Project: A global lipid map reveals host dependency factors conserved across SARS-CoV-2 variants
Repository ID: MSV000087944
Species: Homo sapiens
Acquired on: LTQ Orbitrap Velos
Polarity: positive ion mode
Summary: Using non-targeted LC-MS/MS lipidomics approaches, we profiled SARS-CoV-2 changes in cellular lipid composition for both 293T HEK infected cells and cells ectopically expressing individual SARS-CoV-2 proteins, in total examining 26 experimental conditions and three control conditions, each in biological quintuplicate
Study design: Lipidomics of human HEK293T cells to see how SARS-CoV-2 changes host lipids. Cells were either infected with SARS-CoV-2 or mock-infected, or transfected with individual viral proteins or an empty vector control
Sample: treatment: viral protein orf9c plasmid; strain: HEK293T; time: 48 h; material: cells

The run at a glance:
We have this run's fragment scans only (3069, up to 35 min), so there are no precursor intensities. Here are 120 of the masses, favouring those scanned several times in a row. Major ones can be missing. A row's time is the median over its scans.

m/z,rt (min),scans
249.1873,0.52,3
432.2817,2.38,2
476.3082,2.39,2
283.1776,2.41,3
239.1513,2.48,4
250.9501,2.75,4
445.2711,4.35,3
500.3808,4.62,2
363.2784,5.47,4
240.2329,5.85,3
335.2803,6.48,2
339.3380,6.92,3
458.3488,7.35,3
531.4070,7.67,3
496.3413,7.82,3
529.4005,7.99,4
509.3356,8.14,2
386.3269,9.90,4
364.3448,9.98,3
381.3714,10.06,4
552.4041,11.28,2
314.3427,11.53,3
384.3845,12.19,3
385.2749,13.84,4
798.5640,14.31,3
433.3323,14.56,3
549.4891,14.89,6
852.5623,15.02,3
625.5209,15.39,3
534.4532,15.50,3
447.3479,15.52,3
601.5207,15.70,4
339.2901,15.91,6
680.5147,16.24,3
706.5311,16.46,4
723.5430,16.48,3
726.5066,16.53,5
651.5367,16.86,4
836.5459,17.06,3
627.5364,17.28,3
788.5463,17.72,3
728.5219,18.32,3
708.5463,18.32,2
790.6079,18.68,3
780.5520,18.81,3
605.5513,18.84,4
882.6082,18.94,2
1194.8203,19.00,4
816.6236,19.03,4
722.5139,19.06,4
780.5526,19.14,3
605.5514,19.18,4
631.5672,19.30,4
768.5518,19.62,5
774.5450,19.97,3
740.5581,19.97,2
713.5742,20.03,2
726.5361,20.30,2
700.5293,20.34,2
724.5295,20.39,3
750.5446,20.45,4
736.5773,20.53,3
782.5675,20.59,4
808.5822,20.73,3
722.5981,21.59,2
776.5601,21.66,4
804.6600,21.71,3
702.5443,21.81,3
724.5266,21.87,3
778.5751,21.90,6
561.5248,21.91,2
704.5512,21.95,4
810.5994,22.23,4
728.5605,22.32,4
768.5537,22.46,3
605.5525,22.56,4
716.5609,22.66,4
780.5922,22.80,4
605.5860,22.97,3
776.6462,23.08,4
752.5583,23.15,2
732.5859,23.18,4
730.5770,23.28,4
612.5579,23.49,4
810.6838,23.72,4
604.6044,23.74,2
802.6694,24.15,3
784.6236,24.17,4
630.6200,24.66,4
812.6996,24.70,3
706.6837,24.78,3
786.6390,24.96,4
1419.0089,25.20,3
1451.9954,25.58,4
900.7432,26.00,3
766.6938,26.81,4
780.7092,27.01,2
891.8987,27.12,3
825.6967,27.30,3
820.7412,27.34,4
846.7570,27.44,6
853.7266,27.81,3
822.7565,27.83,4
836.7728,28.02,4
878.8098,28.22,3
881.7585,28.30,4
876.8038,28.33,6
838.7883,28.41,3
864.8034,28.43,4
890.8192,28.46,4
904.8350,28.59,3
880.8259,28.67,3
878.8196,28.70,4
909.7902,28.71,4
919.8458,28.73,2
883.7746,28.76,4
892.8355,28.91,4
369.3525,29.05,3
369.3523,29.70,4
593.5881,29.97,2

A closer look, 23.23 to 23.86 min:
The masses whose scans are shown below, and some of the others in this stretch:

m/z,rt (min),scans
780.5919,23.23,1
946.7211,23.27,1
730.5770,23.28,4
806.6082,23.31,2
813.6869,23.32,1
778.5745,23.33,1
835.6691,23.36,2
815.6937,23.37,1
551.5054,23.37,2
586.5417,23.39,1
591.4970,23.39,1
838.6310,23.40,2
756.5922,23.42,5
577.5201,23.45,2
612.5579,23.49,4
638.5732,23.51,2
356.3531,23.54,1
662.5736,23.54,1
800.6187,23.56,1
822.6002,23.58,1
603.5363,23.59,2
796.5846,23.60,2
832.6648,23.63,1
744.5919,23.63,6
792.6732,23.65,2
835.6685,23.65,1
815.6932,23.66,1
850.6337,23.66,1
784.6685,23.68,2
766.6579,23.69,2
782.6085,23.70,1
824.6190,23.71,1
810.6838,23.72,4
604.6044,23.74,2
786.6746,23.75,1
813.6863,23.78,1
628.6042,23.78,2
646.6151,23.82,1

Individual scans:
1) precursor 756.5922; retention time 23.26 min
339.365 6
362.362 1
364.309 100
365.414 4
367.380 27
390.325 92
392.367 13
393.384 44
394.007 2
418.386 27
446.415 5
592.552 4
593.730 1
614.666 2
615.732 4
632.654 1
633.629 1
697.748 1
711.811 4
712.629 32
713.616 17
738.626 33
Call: Ion formula probably C43H83NO7P+. This scan alone may not settle the call.

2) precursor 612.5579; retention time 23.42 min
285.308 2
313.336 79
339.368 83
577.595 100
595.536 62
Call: Ion formula probably C37H74NO5+.

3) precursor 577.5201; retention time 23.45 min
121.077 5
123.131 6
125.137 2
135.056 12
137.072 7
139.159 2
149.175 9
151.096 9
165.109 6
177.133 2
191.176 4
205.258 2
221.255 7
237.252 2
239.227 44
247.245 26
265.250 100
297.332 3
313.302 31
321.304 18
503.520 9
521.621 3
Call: Ion formula C37H69O4+; adduct and structure open. This scan alone may not settle the call. Much of the strong signal is not assigned to this ion.

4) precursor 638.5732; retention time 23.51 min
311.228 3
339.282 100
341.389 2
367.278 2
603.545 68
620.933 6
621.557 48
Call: Ion formula probably C39H76NO5+. Much of the strong signal is not assigned to this ion.

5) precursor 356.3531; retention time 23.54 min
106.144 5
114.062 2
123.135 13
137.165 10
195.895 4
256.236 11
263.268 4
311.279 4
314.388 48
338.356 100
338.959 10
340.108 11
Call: Ion formula C22H46NO2+; adduct and structure open. Much of the strong signal is not assigned to this ion.

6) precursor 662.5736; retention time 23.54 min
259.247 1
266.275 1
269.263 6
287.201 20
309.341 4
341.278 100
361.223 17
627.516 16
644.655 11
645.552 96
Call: Ion formula probably C41H76NO5+. This scan alone may not settle the call.

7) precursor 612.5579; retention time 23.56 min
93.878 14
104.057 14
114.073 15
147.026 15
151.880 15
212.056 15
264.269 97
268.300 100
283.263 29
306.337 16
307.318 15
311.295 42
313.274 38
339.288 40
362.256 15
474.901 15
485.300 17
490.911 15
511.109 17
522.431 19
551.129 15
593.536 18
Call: Ion formula C37H74NO5+; adduct and structure open.

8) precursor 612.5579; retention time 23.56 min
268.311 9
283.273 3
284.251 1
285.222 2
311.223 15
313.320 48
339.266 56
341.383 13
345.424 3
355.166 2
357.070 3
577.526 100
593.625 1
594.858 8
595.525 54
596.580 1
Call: Ion formula probably C37H74NO5+.

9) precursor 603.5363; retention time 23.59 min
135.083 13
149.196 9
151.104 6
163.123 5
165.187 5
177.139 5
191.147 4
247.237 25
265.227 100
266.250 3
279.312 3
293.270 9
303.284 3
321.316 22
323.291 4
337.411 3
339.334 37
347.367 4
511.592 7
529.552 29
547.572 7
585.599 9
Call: Ion formula probably C39H71O4+. Much of the strong signal is not assigned to this ion.

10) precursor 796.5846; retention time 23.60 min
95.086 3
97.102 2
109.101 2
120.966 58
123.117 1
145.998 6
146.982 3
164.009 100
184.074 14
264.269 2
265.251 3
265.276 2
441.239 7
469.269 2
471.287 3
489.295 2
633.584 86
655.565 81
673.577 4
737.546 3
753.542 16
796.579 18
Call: Ion formula probably C43H84NNaO8P+. Likely class: Glycerophospholipids.
Fragment ions:
- m/z 145.998 C2H6NNaO3P+
- m/z 164.009 C2H8NNaO4P+
- m/z 441.239 C21H39NaO6P+
- m/z 633.584 C41H77O4+
- m/z 655.565 C41H76NaO4+
- m/z 753.542 C41H79NaO8P+ loss of C2H5N
- m/z 796.579 C43H84NNaO8P+ precursor

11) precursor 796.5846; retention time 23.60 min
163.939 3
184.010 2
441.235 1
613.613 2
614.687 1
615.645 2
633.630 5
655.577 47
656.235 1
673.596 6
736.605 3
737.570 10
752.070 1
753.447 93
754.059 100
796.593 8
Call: Ion formula probably C43H84NNaO8P+. This scan alone may not settle the call. Much of the strong signal is not assigned to this ion.

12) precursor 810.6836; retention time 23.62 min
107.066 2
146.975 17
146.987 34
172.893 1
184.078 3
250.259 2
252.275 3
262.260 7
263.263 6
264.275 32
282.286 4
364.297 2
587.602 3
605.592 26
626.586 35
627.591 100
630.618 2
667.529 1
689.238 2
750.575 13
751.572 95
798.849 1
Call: Ion formula probably C48H92NO8+. Much of the strong signal is not assigned to this ion.

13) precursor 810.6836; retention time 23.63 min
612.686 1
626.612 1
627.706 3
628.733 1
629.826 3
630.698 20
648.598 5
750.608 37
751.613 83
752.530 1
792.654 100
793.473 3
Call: Ion formula probably C48H92NO8+. This scan alone may not settle the call.

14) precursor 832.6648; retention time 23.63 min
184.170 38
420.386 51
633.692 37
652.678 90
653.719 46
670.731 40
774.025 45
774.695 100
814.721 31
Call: Ion formula probably C48H91NNaO8+. This ion alone may not settle the call.

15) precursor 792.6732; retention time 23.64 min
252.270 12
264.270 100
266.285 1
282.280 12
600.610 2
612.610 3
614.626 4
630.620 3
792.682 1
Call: Likely the lipid HexCer 42:2;O2 (C48H91NO8, [M+H-H2O]+).
Fragment ions:
- m/z 252.270 C17H34N+
- m/z 264.270 C18H34N+
- m/z 282.280 C18H36NO+
- m/z 614.626 C42H80NO+
- m/z 792.682 C48H90NO7+ precursor

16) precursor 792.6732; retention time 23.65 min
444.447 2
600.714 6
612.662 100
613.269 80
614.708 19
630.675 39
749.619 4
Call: Ion formula C48H90NO7+; adduct and structure open. This scan alone may not settle the call.

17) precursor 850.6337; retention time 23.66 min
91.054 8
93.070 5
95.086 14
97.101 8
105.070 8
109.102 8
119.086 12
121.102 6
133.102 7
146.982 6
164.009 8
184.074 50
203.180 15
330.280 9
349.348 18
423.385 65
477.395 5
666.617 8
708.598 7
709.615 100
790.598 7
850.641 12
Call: Ion formula C49H89NO8P+; adduct and structure open. Likely class: Glycerophospholipids.
Fragment ions:
- m/z 91.054 C7H7+
- m/z 93.070 C7H9+
- m/z 95.086 C7H11+
- m/z 97.101 C7H13+
- m/z 105.070 C8H9+
- m/z 109.102 C8H13+
- m/z 119.086 C9H11+
- m/z 121.102 C9H13+
- m/z 133.102 C10H13+
- m/z 184.074 C5H15NO4P+
- m/z 203.180 C15H23+
- m/z 330.280 C22H36NO+
- m/z 349.348 C24H45O+
- m/z 423.385 C27H51O3+
- m/z 477.395 C30H53O4+
- m/z 709.615 C47H81O4+
- m/z 850.641 C49H89NO8P+ precursor

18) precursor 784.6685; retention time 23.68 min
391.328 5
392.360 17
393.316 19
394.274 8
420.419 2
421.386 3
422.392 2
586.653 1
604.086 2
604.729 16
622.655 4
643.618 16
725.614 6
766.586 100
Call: Ion formula probably C46H90NO8+. Much of the strong signal is not assigned to this ion.

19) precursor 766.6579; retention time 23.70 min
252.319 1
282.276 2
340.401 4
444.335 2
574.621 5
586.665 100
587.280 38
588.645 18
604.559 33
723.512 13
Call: Ion formula C46H88NO7+; adduct and structure open. This scan alone may not settle the call.

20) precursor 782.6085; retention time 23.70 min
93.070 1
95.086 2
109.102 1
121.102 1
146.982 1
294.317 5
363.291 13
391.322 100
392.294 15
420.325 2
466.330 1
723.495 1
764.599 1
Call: Ion formula C45H85NO7P+; adduct and structure open. Likely class: Glycerophospholipids.
Fragment ions:
- m/z 294.317 C20H40N+
- m/z 363.291 C23H39O3+
- m/z 391.322 C25H43O3+
- m/z 392.294 C20H43NO4P+

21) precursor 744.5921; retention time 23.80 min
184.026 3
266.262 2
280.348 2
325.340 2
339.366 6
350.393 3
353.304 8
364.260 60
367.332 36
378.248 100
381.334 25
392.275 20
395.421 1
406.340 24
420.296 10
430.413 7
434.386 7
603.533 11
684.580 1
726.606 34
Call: Ion formula probably C42H83NO7P+. This scan alone may not settle the call.

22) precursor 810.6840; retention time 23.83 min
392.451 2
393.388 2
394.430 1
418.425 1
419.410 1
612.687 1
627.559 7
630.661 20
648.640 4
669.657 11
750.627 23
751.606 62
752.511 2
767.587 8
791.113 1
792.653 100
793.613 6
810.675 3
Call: Ion formula probably C48H92NO8+. This scan alone may not settle the call.

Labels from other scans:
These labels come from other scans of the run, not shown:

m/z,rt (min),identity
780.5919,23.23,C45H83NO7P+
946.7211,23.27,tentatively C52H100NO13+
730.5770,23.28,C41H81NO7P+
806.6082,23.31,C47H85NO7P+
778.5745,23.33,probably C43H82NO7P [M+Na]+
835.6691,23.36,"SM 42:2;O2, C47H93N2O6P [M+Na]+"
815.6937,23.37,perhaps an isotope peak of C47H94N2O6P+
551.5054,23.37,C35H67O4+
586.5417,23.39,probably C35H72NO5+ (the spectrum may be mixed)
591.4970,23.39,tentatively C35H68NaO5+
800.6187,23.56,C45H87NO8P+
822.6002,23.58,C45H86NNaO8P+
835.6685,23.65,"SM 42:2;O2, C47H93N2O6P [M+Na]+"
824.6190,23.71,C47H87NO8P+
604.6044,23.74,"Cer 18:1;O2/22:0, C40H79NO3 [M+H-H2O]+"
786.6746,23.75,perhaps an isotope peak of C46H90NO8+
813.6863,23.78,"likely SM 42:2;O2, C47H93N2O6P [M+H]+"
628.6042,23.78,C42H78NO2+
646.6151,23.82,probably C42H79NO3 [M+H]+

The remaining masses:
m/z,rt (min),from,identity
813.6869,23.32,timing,probably [M+H]+ of the molecule that gives 835.6691 (SM 42:2;O2)
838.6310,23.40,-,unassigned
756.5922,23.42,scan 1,tentatively C43H83NO7P+
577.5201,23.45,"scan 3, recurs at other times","probably C37H69O4+ (the spectrum may be mixed) (perhaps background, or a peak's tail)"
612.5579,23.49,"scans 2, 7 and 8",tentatively C37H74NO5+
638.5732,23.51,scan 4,tentatively C39H76NO5+ (the spectrum may be mixed)
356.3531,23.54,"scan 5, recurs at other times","probably C22H46NO2+ (the spectrum may be mixed) (perhaps background, or a peak's tail)"
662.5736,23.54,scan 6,tentatively C41H76NO5+
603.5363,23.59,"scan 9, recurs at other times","tentatively C39H71O4+ (the spectrum may be mixed) (perhaps background, or a peak's tail)"
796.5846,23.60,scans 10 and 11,tentatively C43H84NNaO8P+
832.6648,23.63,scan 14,tentatively C48H91NNaO8+
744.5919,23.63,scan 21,tentatively C42H83NO7P+
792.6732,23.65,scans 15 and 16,"likely HexCer 42:2;O2, C48H91NO8 [M+H-H2O]+"
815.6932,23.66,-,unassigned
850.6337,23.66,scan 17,C49H89NO8P+
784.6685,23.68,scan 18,tentatively C46H90NO8+ (the spectrum may be mixed)
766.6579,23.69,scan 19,probably C46H88NO7+
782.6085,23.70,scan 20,C45H85NO7P+
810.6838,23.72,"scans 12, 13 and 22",tentatively C48H92NO8+ (the spectrum may be mixed)

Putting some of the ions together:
- At 23.36 min, 2 masses probably come from one molecule, SM 42:2;O2 (C47H93N2O6P): 835.6691 [M+Na]+ and 813.6869 [M+H]+.